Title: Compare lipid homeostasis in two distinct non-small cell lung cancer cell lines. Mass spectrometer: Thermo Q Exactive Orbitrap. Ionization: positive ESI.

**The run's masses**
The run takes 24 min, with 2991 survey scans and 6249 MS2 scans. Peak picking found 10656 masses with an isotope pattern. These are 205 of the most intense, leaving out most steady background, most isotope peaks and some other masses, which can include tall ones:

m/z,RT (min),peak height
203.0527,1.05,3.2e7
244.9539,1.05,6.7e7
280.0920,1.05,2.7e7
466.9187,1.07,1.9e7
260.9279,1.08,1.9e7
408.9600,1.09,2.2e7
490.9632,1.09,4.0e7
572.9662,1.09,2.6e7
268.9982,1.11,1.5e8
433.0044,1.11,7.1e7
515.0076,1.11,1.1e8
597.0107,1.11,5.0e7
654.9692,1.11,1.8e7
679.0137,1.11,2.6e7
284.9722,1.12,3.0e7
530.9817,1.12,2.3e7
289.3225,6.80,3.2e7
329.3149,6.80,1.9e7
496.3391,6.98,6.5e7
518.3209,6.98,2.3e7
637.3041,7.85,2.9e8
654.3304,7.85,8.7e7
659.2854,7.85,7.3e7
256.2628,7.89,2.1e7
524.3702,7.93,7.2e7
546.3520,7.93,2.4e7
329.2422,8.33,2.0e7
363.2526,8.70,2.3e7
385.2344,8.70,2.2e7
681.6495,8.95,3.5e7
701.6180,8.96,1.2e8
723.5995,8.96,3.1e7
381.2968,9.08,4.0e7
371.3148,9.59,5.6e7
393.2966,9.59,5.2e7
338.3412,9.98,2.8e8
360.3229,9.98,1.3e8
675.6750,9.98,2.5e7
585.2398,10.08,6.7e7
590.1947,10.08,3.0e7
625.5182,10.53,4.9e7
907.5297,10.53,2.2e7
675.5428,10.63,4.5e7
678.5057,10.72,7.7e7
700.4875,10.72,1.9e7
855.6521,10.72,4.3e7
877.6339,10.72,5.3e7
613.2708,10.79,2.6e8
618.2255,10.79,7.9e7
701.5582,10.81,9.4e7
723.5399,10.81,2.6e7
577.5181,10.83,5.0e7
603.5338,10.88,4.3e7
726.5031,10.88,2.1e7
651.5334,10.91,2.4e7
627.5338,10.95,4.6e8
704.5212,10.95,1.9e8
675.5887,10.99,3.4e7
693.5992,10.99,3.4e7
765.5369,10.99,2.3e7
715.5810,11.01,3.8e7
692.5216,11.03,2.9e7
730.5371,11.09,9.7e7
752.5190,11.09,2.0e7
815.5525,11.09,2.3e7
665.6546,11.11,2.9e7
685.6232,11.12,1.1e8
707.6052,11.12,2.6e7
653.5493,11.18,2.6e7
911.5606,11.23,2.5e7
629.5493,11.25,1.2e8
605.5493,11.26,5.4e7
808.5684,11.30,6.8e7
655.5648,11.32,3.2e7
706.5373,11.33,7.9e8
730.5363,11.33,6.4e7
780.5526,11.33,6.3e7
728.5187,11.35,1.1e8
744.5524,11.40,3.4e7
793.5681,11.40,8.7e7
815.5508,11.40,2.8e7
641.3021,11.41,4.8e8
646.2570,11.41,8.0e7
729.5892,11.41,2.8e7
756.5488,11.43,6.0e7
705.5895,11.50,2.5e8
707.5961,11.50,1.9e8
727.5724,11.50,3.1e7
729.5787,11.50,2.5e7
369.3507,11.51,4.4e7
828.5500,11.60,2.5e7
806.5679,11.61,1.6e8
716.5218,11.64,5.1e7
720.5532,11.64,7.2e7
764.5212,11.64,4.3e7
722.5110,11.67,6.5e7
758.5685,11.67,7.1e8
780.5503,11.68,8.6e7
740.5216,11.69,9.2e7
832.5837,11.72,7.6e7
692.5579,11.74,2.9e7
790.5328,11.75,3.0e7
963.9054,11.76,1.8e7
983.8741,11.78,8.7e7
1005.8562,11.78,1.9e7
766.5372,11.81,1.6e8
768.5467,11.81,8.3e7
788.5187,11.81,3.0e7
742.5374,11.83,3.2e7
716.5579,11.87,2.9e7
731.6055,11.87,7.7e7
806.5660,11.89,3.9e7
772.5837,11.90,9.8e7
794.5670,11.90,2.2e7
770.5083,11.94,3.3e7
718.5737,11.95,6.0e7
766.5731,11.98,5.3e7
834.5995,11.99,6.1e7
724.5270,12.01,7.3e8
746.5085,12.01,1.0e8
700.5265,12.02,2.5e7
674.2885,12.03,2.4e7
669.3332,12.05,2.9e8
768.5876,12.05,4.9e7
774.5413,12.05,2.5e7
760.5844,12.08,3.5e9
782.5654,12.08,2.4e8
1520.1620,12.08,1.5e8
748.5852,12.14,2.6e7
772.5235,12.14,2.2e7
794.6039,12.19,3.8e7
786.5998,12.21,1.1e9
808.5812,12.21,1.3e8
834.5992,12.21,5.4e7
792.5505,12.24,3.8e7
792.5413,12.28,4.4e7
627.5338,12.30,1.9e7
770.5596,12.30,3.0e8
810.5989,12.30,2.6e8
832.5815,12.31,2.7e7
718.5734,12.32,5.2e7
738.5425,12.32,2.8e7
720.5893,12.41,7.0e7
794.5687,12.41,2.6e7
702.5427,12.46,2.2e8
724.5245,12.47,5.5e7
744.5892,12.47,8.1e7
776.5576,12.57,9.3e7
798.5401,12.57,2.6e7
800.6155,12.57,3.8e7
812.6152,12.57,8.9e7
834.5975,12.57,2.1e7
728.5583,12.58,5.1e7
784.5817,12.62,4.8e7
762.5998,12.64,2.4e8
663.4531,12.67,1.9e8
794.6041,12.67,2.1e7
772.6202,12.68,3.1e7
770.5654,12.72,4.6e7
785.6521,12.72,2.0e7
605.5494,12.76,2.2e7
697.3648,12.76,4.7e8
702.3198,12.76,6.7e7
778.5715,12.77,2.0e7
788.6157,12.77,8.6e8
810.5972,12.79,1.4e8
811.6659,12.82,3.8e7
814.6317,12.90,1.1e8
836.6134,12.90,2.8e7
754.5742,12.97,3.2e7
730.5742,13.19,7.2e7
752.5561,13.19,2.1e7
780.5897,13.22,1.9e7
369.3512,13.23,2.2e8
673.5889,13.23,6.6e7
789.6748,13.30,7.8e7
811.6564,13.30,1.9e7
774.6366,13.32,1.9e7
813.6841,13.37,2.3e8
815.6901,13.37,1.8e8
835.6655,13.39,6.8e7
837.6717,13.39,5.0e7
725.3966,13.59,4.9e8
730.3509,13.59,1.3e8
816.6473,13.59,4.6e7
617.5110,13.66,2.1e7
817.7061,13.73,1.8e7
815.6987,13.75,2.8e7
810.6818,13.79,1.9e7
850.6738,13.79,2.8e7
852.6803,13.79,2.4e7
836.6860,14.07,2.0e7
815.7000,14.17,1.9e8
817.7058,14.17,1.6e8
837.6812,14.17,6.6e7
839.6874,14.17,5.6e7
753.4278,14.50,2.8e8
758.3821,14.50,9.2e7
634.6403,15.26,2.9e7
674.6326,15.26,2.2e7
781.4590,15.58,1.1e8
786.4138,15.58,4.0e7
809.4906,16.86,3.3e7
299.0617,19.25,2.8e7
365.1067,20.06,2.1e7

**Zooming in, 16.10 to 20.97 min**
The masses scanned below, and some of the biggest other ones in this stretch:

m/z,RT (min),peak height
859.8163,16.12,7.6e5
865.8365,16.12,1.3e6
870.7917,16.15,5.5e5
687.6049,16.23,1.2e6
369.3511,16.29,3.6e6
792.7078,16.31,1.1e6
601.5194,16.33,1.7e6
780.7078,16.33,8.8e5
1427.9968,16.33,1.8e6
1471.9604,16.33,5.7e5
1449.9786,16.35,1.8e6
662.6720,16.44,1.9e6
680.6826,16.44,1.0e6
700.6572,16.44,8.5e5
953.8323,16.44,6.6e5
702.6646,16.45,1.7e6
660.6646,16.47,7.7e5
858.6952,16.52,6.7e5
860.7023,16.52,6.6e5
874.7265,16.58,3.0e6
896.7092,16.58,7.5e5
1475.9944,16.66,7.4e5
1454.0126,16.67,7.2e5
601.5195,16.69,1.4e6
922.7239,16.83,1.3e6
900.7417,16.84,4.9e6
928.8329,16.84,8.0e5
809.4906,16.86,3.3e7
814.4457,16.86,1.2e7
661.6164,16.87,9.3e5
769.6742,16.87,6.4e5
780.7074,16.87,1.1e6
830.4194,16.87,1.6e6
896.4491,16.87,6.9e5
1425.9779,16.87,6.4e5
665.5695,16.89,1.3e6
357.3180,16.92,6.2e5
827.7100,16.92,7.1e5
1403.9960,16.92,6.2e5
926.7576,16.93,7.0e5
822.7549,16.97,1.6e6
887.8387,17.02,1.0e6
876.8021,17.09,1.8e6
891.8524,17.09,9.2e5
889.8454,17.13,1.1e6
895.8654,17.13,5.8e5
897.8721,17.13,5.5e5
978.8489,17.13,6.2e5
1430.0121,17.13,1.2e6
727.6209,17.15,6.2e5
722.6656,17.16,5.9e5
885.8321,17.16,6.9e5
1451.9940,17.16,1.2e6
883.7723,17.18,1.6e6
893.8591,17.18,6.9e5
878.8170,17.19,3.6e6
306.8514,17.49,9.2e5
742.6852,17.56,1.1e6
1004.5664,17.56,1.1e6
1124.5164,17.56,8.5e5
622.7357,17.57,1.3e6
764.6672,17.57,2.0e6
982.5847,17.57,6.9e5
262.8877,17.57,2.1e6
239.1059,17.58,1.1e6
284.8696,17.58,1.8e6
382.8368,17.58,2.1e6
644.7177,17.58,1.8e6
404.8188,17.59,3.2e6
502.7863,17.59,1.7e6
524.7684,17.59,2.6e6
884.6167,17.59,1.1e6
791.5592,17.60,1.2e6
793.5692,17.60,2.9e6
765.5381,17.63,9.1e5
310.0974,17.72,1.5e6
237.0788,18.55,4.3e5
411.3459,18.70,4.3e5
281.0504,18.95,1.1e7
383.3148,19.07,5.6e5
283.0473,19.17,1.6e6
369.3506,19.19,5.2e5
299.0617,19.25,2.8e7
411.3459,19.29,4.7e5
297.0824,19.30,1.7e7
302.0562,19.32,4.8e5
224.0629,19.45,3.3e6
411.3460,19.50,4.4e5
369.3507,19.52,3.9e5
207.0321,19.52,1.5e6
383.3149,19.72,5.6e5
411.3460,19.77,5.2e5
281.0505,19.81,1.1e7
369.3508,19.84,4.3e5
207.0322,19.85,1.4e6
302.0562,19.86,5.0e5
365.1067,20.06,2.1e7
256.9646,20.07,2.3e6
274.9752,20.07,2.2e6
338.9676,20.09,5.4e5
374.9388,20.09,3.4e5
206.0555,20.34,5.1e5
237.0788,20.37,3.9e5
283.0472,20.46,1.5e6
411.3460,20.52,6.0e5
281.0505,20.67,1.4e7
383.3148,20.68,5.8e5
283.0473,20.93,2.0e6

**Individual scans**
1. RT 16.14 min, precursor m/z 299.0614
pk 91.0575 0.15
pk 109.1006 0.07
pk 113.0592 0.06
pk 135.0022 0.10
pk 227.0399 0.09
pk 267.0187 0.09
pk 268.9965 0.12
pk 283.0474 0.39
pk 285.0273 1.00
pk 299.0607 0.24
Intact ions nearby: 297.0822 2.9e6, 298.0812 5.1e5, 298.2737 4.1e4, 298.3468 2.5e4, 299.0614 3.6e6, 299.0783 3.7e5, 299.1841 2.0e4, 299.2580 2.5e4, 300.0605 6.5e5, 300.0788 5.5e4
By mass alone: 113.0592 C6H9O2+.

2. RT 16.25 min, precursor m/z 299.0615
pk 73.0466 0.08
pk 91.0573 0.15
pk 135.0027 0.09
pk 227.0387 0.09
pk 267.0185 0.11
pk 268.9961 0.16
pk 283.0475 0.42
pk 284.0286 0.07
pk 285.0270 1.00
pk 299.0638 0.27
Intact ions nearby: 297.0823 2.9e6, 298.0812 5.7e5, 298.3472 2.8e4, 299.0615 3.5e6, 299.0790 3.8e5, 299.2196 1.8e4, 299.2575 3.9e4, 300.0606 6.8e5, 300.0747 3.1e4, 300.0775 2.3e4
Unknown.

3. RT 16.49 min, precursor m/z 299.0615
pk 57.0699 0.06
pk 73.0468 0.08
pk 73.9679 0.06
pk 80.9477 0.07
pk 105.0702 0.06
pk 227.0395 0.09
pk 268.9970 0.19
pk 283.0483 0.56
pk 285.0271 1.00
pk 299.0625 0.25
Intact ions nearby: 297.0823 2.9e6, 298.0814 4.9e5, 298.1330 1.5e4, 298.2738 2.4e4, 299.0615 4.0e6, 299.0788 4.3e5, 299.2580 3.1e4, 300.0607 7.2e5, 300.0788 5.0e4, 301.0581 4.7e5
By mass alone: 57.0699 C4H9+.

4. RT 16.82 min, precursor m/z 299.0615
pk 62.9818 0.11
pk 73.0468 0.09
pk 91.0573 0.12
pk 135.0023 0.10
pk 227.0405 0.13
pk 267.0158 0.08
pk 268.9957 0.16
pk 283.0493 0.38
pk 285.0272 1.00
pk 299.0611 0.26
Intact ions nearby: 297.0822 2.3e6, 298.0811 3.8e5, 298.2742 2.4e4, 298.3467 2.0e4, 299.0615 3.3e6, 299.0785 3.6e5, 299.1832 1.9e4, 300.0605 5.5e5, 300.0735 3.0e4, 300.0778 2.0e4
No confident match or formula.

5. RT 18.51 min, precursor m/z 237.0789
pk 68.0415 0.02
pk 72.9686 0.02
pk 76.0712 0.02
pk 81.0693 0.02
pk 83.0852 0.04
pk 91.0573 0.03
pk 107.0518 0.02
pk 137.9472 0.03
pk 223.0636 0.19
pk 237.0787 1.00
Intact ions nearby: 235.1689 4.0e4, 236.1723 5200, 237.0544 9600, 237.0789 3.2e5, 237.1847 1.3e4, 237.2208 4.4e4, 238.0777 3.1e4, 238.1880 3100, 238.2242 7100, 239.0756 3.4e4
Reads as siloxane background ion. Estimated probability 0.95.

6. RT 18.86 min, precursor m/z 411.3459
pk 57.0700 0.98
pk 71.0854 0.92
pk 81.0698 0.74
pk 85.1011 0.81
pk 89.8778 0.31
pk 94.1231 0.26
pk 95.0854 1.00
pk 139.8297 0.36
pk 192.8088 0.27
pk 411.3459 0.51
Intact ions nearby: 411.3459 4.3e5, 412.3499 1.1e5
Ion formula probably C25H47O4+.
Peaks: 411.3459 = C25H47O4+ (precursor) | 95.0854 = C7H11+ | 85.1011 = C6H13+ | 81.0698 = C6H9+ | 71.0854 = C5H11+ | 57.0700 = C4H9+

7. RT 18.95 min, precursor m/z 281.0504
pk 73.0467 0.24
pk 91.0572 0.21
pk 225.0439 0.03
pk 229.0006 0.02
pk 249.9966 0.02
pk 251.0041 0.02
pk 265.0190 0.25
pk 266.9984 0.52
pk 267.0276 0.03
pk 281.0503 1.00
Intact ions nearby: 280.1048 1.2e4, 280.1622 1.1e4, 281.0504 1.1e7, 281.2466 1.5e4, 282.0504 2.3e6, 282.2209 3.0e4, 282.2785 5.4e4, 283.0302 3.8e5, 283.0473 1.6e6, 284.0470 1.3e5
Reads as siloxane background ion. Estimated probability 0.95.

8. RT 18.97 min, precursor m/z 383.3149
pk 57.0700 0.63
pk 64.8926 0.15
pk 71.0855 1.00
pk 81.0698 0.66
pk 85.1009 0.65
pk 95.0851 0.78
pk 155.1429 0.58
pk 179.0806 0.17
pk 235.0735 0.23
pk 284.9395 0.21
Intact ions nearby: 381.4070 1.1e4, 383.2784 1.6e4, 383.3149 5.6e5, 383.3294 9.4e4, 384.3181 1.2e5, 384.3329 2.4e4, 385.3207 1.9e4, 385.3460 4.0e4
Ion formula probably C23H43O4+.
Peaks: 155.1429 = C10H19O+ | 95.0851 = C7H11+ | 85.1009 = C6H13+ | 81.0698 = C6H9+ | 71.0855 = C5H11+ | 57.0700 = C4H9+

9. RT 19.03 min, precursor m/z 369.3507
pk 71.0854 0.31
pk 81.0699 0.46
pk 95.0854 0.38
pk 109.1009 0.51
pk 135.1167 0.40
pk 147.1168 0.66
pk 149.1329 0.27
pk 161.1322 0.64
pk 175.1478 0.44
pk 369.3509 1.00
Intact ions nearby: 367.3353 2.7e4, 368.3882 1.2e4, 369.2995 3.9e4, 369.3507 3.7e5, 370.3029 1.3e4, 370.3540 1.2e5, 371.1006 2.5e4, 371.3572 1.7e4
Ion formula C27H45+; adduct and structure open. Estimated probability 1.00. Class: Steroids and steroid derivatives.
Possible structures (probability): Cholestan-3-One, CC(C)CCCC(C)C1CCC2C3CCC4CC(=O)CCC4(C)C3CCC12C as [M+H-H2O]+: 0.14 | 5-beta-cholestan-3-beta,6-beta-diol, CC(C)CCCC(C)C1CCC2C3CC(O)C4CC(O)CCC4(C)C3CCC12C as [M+H-2H2O]+: 0.05 | CC(C)CCCC(C)C1CCC2C3CCC4CC(O)CC(O)C4(C)C3CCC12C as [M+H-2H2O]+: 0.05 | 5alpha-Hydroxycholesterol, CC(C)CCCC(C)C1CCC2C3CCC4(O)CC(O)CCC4(C)C3CCC12C as [M+H-2H2O]+: 0.03 | 5beta-cholestane-3alpha,7alpha-diol, CC(C)CCCC(C)C1CCC2C3C(O)CC4CC(O)CCC4(C)C3CCC12C as [M+H-2H2O]+: 0.03 | not listed: 0.70
Peaks: 369.3509 = C27H45+ (precursor) | 175.1478 = C13H19+ | 161.1322 = C12H17+ | 149.1329 = C11H17+ | 147.1168 = C11H15+ | 135.1167 = C10H15+ | 109.1009 = C8H13+ | 95.0854 = C7H11+ | 81.0699 = C6H9+ | 71.0854 = C5H11+

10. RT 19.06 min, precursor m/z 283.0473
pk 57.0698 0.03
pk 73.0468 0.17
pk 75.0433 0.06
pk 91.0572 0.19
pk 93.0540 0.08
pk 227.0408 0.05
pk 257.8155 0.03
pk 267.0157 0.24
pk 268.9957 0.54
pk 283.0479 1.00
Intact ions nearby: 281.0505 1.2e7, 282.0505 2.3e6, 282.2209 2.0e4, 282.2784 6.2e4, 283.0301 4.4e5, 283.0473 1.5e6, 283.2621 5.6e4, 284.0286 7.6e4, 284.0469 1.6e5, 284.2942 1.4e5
By mass alone: 93.0540 C3H9O3+, 75.0433 C3H7O2+, 57.0698 C4H9+.

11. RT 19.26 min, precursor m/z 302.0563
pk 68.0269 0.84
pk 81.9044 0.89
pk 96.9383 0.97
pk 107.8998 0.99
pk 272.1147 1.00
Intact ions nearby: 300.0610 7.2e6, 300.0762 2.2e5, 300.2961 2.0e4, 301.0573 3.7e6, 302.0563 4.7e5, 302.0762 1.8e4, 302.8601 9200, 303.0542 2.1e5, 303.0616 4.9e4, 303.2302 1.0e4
Reads as inorganic or metal-containing ion. Estimated probability 0.65.

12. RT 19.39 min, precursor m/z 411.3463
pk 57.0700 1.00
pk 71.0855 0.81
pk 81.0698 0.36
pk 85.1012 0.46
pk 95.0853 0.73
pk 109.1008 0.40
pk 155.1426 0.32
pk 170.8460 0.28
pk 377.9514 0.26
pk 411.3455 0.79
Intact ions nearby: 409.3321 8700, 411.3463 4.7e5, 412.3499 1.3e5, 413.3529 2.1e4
Ion formula probably C25H47O4+.
Peaks: 411.3455 = C25H47O4+ (precursor) | 155.1426 = C10H19O+ | 109.1008 = C8H13+ | 95.0853 = C7H11+ | 85.1012 = C6H13+ | 81.0698 = C6H9+ | 71.0855 = C5H11+ | 57.0700 = C4H9+

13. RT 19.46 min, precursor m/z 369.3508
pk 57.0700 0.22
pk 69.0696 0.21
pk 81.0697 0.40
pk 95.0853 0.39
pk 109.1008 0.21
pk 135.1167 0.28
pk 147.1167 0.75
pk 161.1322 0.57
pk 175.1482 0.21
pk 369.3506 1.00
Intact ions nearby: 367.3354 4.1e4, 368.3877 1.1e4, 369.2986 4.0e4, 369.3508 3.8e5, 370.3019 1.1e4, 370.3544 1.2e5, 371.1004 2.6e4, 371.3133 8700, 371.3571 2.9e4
Tentatively 5-beta-cholestan-3-beta,6-beta-diol, CC(C)CCCC(C)C1CCC2C3CC(O)C4CC(O)CCC4(C)C3CCC12C or a related isomer (C27H48O2, [M+H-2H2O]+). Estimated probability 0.67. Class: Steroids and steroid derivatives.
Peaks: 369.3506 = C27H45+ (precursor) | 175.1482 = C13H19+ | 161.1322 = C12H17+ | 147.1167 = C11H15+ | 135.1167 = C10H15+ | 109.1008 = C8H13+ | 95.0853 = C7H11+ | 81.0697 = C6H9+ | 69.0696 = C5H9+ | 57.0700 = C4H9+

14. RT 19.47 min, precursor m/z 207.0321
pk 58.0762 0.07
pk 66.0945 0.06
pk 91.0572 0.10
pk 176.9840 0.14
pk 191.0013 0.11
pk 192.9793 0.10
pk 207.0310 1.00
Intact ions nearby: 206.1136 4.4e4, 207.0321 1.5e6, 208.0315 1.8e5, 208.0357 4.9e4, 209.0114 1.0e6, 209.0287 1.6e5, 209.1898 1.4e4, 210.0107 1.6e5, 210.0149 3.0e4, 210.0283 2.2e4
Reads as metal adduct ion. Estimated probability 0.51.

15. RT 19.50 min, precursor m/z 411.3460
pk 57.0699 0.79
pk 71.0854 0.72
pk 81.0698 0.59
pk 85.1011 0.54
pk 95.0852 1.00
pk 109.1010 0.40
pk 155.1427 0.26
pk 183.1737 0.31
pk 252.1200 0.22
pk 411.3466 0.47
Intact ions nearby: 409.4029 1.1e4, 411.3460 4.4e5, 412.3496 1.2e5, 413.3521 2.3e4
Ion formula probably C25H47O4+.
Peaks: 411.3466 = C25H47O4+ (precursor) | 183.1737 = C12H23O+ | 155.1427 = C10H19O+ | 109.1010 = C8H13+ | 95.0852 = C7H11+ | 85.1011 = C6H13+ | 81.0698 = C6H9+ | 71.0854 = C5H11+ | 57.0699 = C4H9+

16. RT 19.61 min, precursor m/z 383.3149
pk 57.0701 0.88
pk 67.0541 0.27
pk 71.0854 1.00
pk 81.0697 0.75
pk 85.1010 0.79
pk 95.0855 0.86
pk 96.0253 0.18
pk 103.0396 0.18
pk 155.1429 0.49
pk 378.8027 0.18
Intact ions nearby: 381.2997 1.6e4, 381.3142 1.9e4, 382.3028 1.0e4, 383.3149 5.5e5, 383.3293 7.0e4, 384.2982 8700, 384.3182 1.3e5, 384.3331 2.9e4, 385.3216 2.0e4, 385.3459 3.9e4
Ion formula probably C23H43O4+.
Peaks: 155.1429 = C10H19O+ | 103.0396 = C4H7O3+ | 95.0855 = C7H11+ | 85.1010 = C6H13+ | 81.0697 = C6H9+ | 71.0854 = C5H11+ | 67.0541 = C5H7+ | 57.0701 = C4H9+

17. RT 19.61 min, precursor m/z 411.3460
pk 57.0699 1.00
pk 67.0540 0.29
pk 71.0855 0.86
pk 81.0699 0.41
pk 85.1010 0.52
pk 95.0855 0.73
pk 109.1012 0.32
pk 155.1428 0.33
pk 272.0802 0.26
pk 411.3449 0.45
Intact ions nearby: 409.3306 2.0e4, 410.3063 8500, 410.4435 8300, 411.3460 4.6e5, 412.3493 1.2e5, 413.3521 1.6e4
Ion formula probably C25H47O4+.
Peaks: 411.3449 = C25H47O4+ (precursor) | 155.1428 = C10H19O+ | 109.1012 = C8H13+ | 95.0855 = C7H11+ | 85.1010 = C6H13+ | 81.0699 = C6H9+ | 71.0855 = C5H11+ | 67.0540 = C5H7+ | 57.0699 = C4H9+

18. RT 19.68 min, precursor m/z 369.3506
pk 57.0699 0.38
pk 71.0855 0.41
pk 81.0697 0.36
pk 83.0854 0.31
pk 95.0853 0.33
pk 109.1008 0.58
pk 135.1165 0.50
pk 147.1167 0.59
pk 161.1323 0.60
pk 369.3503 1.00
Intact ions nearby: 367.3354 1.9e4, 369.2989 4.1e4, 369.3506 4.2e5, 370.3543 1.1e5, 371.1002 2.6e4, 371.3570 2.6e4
Tentatively 5-beta-cholestan-3-beta,6-beta-diol, CC(C)CCCC(C)C1CCC2C3CC(O)C4CC(O)CCC4(C)C3CCC12C or a related isomer (C27H48O2, [M+H-2H2O]+). Estimated probability 0.67. Class: Steroids and steroid derivatives.
Peaks: 369.3503 = C27H45+ (precursor) | 161.1323 = C12H17+ | 147.1167 = C11H15+ | 135.1165 = C10H15+ | 109.1008 = C8H13+ | 95.0853 = C7H11+ | 83.0854 = C6H11+ | 81.0697 = C6H9+ | 71.0855 = C5H11+ | 57.0699 = C4H9+

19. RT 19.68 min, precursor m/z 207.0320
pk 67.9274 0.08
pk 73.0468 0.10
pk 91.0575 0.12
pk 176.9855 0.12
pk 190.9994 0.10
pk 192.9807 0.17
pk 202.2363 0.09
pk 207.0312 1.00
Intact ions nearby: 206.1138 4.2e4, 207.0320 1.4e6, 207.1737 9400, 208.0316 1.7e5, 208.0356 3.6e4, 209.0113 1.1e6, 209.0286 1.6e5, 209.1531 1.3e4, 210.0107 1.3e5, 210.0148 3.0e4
Reads as metal adduct ion. Estimated probability 0.51.

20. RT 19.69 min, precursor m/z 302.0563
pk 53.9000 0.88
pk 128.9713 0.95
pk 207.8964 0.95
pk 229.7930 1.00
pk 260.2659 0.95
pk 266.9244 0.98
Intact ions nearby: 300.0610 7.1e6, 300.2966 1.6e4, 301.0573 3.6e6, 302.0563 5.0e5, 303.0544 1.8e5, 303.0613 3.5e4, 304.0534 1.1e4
Reads as inorganic or metal-containing ion. Estimated probability 0.65.

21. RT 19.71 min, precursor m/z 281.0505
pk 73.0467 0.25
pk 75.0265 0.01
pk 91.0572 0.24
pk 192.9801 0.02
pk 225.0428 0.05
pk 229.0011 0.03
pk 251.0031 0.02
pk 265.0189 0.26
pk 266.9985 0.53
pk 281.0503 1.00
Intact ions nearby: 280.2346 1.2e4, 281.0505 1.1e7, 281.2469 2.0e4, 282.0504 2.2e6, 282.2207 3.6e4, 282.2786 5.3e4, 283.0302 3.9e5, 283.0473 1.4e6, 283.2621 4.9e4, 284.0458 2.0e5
Reads as siloxane background ion. Estimated probability 0.95.

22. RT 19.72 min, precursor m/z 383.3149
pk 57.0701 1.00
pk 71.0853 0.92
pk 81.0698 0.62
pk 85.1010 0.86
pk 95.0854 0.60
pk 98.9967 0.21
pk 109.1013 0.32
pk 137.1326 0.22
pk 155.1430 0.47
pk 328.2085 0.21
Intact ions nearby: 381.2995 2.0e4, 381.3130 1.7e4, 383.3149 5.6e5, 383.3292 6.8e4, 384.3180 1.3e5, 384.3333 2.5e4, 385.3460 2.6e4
Ion formula probably C23H43O4+.
Peaks: 155.1430 = C10H19O+ | 137.1326 = C10H17+ | 109.1013 = C8H13+ | 95.0854 = C7H11+ | 85.1010 = C6H13+ | 81.0698 = C6H9+ | 71.0853 = C5H11+ | 57.0701 = C4H9+

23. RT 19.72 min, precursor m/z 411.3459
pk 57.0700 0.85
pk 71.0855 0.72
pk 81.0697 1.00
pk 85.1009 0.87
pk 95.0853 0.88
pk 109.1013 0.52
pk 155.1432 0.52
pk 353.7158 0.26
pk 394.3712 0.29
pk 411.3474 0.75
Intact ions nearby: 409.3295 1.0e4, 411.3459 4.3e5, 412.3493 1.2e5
Ion formula probably C25H47O4+.
Peaks: 411.3474 = C25H47O4+ (precursor) | 155.1432 = C10H19O+ | 109.1013 = C8H13+ | 95.0853 = C7H11+ | 85.1009 = C6H13+ | 81.0697 = C6H9+ | 71.0855 = C5H11+ | 57.0700 = C4H9+

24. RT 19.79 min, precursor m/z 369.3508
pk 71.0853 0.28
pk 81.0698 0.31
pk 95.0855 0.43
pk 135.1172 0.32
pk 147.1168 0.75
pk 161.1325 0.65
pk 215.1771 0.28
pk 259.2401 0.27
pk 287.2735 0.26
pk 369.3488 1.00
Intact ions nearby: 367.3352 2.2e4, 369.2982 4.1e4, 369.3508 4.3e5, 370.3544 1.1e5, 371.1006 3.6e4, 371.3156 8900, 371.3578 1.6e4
Tentatively 5-beta-cholestan-3-beta,6-beta-diol, CC(C)CCCC(C)C1CCC2C3CC(O)C4CC(O)CCC4(C)C3CCC12C or a related isomer (C27H48O2, [M+H-2H2O]+). Estimated probability 0.66. Class: Steroids and steroid derivatives.
Peaks: 369.3488 = C27H45+ (precursor) | 287.2735 = C21H35+ (loss of C6H10) | 161.1325 = C12H17+ | 147.1168 = C11H15+ | 135.1172 = C10H15+ | 95.0855 = C7H11+ | 81.0698 = C6H9+ | 71.0853 = C5H11+

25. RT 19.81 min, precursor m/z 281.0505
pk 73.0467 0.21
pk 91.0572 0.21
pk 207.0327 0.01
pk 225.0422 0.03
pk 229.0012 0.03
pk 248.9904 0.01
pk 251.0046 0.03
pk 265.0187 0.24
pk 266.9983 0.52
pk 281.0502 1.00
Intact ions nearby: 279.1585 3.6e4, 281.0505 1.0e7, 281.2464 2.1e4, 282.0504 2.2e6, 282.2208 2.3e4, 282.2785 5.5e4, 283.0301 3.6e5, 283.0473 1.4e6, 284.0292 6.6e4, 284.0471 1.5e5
Reads as siloxane background ion. Estimated probability 0.95.

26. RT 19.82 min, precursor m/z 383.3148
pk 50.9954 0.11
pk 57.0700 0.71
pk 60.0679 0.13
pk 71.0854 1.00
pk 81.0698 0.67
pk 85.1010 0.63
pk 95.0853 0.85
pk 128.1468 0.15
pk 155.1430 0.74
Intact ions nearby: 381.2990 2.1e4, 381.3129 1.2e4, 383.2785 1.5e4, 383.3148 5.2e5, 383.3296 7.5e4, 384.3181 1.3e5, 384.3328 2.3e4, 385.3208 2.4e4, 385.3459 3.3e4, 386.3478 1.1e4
Ion formula probably C23H43O4+.
Peaks: 155.1430 = C10H19O+ | 95.0853 = C7H11+ | 85.1010 = C6H13+ | 81.0698 = C6H9+ | 71.0854 = C5H11+ | 57.0700 = C4H9+

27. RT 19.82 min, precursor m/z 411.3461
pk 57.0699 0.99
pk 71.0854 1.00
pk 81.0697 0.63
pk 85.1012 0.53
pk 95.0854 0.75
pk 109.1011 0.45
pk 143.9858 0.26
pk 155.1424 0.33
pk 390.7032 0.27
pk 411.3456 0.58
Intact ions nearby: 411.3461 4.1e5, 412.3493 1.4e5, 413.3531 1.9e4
Ion formula probably C25H47O4+.
Peaks: 411.3456 = C25H47O4+ (precursor) | 155.1424 = C10H19O+ | 109.1011 = C8H13+ | 95.0854 = C7H11+ | 85.1012 = C6H13+ | 81.0697 = C6H9+ | 71.0854 = C5H11+ | 57.0699 = C4H9+

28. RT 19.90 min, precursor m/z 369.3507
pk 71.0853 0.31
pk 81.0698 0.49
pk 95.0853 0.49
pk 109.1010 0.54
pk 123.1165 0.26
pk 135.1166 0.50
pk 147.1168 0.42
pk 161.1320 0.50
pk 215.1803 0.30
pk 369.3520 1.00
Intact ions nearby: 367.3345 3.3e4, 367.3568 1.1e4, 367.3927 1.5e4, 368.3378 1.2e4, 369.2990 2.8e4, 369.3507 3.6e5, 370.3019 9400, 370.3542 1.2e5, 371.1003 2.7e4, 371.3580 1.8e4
Tentatively 5-beta-cholestan-3-beta,6-beta-diol, CC(C)CCCC(C)C1CCC2C3CC(O)C4CC(O)CCC4(C)C3CCC12C or a related isomer (C27H48O2, [M+H-2H2O]+). Estimated probability 0.67. Class: Steroids and steroid derivatives.
Peaks: 369.3520 = C27H45+ (precursor) | 161.1320 = C12H17+ | 147.1168 = C11H15+ | 135.1166 = C10H15+ | 123.1165 = C9H15+ | 109.1010 = C8H13+ | 95.0853 = C7H11+ | 81.0698 = C6H9+ | 71.0853 = C5H11+

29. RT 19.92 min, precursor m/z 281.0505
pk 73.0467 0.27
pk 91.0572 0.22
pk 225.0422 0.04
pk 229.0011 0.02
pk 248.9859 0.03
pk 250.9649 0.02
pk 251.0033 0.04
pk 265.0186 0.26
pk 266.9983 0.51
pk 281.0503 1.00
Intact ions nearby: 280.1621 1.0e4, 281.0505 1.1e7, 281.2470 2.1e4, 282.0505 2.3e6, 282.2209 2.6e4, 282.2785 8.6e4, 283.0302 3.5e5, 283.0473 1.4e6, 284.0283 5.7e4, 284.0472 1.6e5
Reads as siloxane background ion. Estimated probability 0.95.

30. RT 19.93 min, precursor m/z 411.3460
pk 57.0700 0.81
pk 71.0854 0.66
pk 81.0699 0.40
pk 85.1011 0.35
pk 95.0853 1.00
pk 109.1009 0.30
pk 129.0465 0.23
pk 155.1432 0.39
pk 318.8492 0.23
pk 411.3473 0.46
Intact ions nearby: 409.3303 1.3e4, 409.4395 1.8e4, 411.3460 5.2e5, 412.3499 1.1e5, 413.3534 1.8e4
Ion formula probably C25H47O4+.
Peaks: 411.3473 = C25H47O4+ (precursor) | 155.1432 = C10H19O+ | 109.1009 = C8H13+ | 95.0853 = C7H11+ | 85.1011 = C6H13+ | 81.0699 = C6H9+ | 71.0854 = C5H11+ | 57.0700 = C4H9+

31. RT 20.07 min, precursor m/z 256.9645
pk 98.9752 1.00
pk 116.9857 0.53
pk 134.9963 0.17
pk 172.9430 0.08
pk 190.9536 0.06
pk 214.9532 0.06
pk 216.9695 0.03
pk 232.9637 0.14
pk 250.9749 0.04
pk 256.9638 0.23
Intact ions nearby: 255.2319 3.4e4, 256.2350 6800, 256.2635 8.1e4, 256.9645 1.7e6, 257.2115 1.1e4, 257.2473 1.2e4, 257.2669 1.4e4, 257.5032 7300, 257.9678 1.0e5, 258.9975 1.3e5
Reads as inorganic or metal-containing ion. Estimated probability 0.80.

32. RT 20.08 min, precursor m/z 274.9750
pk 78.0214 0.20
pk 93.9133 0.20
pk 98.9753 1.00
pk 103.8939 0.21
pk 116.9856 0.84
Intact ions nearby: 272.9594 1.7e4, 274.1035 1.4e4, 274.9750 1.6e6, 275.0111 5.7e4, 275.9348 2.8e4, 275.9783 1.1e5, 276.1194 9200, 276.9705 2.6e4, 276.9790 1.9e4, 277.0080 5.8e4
Reads as inorganic or metal-containing ion. Estimated probability 0.65.

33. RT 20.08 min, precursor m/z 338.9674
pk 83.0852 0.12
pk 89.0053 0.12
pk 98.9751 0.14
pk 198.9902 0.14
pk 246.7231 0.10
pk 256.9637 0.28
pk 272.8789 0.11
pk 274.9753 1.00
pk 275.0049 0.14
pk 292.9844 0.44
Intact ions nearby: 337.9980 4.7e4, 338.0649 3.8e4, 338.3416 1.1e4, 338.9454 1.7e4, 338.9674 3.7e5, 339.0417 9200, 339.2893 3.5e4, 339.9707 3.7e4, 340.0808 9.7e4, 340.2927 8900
Reads as inorganic or metal-containing ion. Estimated probability 0.80.

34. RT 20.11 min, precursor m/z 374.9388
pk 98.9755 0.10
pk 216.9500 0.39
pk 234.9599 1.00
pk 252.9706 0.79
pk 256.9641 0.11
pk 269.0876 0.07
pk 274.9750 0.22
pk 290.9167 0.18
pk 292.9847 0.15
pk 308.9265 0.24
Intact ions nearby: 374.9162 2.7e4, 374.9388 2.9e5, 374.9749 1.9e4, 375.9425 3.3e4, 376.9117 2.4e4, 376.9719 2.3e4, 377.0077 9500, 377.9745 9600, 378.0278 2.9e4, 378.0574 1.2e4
Reads as inorganic or metal-containing ion. Estimated probability 0.80.

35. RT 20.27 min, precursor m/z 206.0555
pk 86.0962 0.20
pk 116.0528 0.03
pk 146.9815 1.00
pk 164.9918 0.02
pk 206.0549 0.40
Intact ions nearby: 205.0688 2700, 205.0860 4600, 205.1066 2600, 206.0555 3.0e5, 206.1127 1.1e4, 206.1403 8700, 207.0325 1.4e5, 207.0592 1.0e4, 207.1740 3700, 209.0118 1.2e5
[M+Na]+ of C5H14NO4P, probably Phosphocholine, C[N+](C)(C)CCOP(=O)([O-])O. Estimated probability 0.89. Class: Organic phosphoric acids and derivatives.
Possible structures for C5H14NO4P [M+Na]+ (probability): Phosphocholine, C[N+](C)(C)CCOP(=O)([O-])O: 0.89 | not listed: 0.11
Peaks: 206.0549 = C5H14NNaO4P+ (precursor) | 146.9815 = C2H5NaO4P+ (loss of C3H9N) | 86.0962 = C5H12N+

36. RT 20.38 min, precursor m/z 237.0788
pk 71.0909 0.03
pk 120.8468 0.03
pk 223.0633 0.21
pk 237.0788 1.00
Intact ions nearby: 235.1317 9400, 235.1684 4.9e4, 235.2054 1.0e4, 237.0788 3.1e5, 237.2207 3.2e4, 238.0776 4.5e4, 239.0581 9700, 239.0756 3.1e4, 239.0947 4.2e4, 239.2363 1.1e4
Ion formula probably C12H14ClN2O+. Estimated probability 0.52.
Peaks: 237.0788 = C12H14ClN2O+ (precursor) | 223.0633 = C11H12ClN2O+ (loss of CH2)

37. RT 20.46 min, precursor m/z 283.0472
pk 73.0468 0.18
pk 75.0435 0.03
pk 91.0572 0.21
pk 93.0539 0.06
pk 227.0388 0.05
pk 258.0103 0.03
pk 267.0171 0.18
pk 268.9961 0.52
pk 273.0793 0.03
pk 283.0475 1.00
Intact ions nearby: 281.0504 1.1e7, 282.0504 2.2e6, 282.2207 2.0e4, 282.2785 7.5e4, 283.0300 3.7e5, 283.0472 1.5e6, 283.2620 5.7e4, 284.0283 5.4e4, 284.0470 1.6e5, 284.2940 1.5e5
By mass alone: 93.0539 C3H9O3+, 75.0435 C3H7O2+.

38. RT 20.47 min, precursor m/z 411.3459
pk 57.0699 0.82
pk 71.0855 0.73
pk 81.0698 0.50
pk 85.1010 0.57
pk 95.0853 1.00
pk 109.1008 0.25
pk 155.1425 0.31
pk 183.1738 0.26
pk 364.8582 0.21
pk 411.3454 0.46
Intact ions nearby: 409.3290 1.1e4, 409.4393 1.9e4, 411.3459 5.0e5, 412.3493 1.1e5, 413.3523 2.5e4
Ion formula probably C25H47O4+.
Peaks: 411.3454 = C25H47O4+ (precursor) | 183.1738 = C12H23O+ | 155.1425 = C10H19O+ | 109.1008 = C8H13+ | 95.0853 = C7H11+ | 85.1010 = C6H13+ | 81.0698 = C6H9+ | 71.0855 = C5H11+ | 57.0699 = C4H9+

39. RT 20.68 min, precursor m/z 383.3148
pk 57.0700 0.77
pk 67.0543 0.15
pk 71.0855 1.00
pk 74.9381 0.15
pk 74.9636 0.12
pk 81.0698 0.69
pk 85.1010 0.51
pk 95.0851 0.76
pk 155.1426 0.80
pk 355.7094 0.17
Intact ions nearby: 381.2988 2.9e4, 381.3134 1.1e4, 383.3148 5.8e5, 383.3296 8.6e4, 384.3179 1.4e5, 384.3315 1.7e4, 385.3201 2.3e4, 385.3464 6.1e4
Ion formula probably C23H43O4+.
Peaks: 155.1426 = C10H19O+ | 95.0851 = C7H11+ | 85.1010 = C6H13+ | 81.0698 = C6H9+ | 71.0855 = C5H11+ | 67.0543 = C5H7+ | 57.0700 = C4H9+

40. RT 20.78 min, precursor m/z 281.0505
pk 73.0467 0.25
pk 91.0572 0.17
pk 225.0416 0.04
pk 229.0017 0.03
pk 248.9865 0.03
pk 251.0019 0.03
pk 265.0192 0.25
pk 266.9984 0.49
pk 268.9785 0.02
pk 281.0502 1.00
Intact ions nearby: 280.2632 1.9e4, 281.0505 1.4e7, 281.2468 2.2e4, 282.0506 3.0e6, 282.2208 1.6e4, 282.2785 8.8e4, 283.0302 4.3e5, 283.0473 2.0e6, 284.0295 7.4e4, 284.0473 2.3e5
Reads as siloxane background ion. Estimated probability 0.95.

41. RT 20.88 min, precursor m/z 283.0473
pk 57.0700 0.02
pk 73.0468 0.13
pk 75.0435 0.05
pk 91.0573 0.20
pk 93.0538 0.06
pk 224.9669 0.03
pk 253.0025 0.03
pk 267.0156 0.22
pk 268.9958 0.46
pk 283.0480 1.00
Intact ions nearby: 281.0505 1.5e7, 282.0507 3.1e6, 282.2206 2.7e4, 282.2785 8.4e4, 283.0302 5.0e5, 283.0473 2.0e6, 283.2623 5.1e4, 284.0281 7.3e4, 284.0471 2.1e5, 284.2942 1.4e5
By mass alone: 93.0538 C3H9O3+, 75.0435 C3H7O2+, 57.0700 C4H9+.

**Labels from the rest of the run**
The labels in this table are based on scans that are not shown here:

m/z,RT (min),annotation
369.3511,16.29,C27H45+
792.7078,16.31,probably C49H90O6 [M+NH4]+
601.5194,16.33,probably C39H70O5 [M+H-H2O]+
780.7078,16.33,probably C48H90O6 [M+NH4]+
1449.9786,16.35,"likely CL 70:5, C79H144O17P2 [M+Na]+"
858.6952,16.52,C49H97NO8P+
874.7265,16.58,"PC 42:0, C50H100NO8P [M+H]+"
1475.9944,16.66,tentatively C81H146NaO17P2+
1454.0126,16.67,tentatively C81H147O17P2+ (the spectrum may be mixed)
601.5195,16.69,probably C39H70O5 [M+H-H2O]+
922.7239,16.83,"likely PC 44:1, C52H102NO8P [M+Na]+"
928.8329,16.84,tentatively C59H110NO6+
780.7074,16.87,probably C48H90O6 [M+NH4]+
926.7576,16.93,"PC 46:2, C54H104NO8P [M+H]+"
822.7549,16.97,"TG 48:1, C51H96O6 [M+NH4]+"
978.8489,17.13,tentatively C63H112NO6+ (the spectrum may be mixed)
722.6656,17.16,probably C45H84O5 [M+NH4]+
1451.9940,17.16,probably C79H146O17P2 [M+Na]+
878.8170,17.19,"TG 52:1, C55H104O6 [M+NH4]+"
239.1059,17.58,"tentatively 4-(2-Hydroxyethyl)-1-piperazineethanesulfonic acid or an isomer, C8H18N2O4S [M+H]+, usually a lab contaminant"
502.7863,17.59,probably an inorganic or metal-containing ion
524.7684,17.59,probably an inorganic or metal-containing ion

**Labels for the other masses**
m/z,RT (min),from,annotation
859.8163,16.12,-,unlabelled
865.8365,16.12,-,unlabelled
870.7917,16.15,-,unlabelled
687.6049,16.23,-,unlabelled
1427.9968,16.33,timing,probably [M+H]+ of the molecule that gives 1449.9786 (likely CL 70:5)
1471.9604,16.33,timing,probably [M+2Na-H]+ of the molecule that gives 1449.9786 (likely CL 70:5)
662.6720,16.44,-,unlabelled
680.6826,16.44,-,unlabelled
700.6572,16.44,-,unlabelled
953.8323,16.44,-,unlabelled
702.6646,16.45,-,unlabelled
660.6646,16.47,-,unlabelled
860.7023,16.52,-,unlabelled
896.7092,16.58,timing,probably [M+Na]+ of the molecule that gives 874.7265 (PC 42:0)
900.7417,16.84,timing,probably [M+H]+ of the molecule that gives 922.7239 (likely PC 44:1)
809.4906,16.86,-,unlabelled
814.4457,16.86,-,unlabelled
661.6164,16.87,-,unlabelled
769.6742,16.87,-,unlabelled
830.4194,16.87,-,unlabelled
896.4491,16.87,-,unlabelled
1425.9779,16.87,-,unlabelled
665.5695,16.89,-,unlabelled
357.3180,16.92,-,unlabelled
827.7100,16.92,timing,probably [M+Na]+ of the molecule that gives 822.7549 (TG 48:1)
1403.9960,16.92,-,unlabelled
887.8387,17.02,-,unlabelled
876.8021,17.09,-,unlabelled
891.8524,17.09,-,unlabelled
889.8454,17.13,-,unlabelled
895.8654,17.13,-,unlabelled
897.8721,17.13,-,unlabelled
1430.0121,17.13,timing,probably [M+H]+ of the molecule that gives 1451.9940 (C79H146O17P2)
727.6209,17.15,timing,probably [M+Na]+ of the molecule that gives 722.6656 (C45H84O5)
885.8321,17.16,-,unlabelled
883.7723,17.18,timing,probably [M+Na]+ of the molecule that gives 878.8170 (TG 52:1)
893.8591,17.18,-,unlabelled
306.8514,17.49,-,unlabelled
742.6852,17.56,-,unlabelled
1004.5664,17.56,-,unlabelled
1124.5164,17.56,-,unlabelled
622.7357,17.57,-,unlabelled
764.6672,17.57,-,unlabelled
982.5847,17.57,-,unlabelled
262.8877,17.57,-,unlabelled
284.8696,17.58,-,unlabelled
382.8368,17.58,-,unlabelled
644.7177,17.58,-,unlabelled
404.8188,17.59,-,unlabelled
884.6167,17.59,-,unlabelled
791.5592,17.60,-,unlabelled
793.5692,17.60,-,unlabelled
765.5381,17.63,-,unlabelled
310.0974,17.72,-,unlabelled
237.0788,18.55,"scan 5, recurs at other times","probably a siloxane background ion (perhaps background, or a peak's tail)"
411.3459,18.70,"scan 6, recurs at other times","tentatively C25H47O4+ (perhaps background, or a peak's tail)"
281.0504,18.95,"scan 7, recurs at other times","probably a siloxane background ion (perhaps background, or a peak's tail)"
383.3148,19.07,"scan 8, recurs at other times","tentatively C23H43O4+ (perhaps background, or a peak's tail)"
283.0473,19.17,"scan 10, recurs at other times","unlabelled (perhaps background, or a peak's tail)"
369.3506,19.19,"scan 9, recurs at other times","C27H45+ (perhaps background, or a peak's tail)"
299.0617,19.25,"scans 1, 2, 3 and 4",unlabelled
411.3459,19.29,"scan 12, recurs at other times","tentatively C25H47O4+ (perhaps background, or a peak's tail)"
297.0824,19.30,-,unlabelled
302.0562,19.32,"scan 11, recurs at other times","probably an inorganic or metal-containing ion (perhaps background, or a peak's tail)"
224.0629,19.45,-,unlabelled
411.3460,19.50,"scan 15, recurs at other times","tentatively C25H47O4+ (perhaps background, or a peak's tail)"
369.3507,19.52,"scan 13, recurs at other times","tentatively 5-beta-cholestan-3-beta,6-beta-diol or an isomer, C27H48O2 [M+H-2H2O]+ (perhaps background, or a peak's tail)"
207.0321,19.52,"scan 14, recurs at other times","probably a metal adduct ion (perhaps background, or a peak's tail)"
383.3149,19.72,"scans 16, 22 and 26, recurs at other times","tentatively C23H43O4+ (perhaps background, or a peak's tail)"
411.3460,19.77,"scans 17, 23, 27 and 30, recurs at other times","tentatively C25H47O4+ (perhaps background, or a peak's tail)"
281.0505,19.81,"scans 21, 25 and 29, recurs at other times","probably a siloxane background ion (perhaps background, or a peak's tail)"
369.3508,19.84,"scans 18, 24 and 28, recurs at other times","tentatively 5-beta-cholestan-3-beta,6-beta-diol or an isomer, C27H48O2 [M+H-2H2O]+ (perhaps background, or a peak's tail)"
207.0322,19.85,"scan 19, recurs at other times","probably a metal adduct ion (perhaps background, or a peak's tail)"
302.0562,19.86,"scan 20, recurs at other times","probably an inorganic or metal-containing ion (perhaps background, or a peak's tail)"
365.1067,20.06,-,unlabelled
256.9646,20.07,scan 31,probably an inorganic or metal-containing ion
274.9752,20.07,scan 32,probably an inorganic or metal-containing ion
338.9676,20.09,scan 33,probably an inorganic or metal-containing ion
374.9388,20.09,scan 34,probably an inorganic or metal-containing ion
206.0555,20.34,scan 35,"likely Phosphocholine, C5H14NO4P [M+Na]+"
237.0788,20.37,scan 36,tentatively C12H14ClN2O+
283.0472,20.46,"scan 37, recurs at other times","unlabelled (perhaps background, or a peak's tail)"
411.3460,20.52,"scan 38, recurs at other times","tentatively C25H47O4+ (perhaps background, or a peak's tail)"
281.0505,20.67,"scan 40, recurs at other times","probably a siloxane background ion (perhaps background, or a peak's tail)"
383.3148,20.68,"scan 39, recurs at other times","tentatively C23H43O4+ (perhaps background, or a peak's tail)"
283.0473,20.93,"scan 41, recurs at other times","unlabelled (perhaps background, or a peak's tail)"

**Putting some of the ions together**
- At 16.35 min, 3 masses probably come from one molecule, likely CL 70:5 (C79H144O17P2): 1449.9786 [M+Na]+, 1427.9968 [M+H]+ and 1471.9604 [M+2Na-H]+.
- At 16.58 min, 2 masses probably come from one molecule, PC 42:0 (C50H100NO8P): 874.7265 [M+H]+ and 896.7092 [M+Na]+.
- At 16.83 min, 2 masses probably come from one molecule, likely PC 44:1 (C52H102NO8P): 922.7239 [M+Na]+ and 900.7417 [M+H]+.
- At 16.97 min, 2 masses probably come from one molecule, TG 48:1 (C51H96O6): 822.7549 [M+NH4]+ and 827.7100 [M+Na]+.
- At 17.16 min, 2 masses probably come from one molecule, C79H146O17P2: 1451.9940 [M+Na]+ and 1430.0121 [M+H]+.
- At 17.16 min, 2 masses probably come from one molecule, C45H84O5: 722.6656 [M+NH4]+ and 727.6209 [M+Na]+.
- At 17.19 min, 2 masses probably come from one molecule, TG 52:1 (C55H104O6): 878.8170 [M+NH4]+ and 883.7723 [M+Na]+.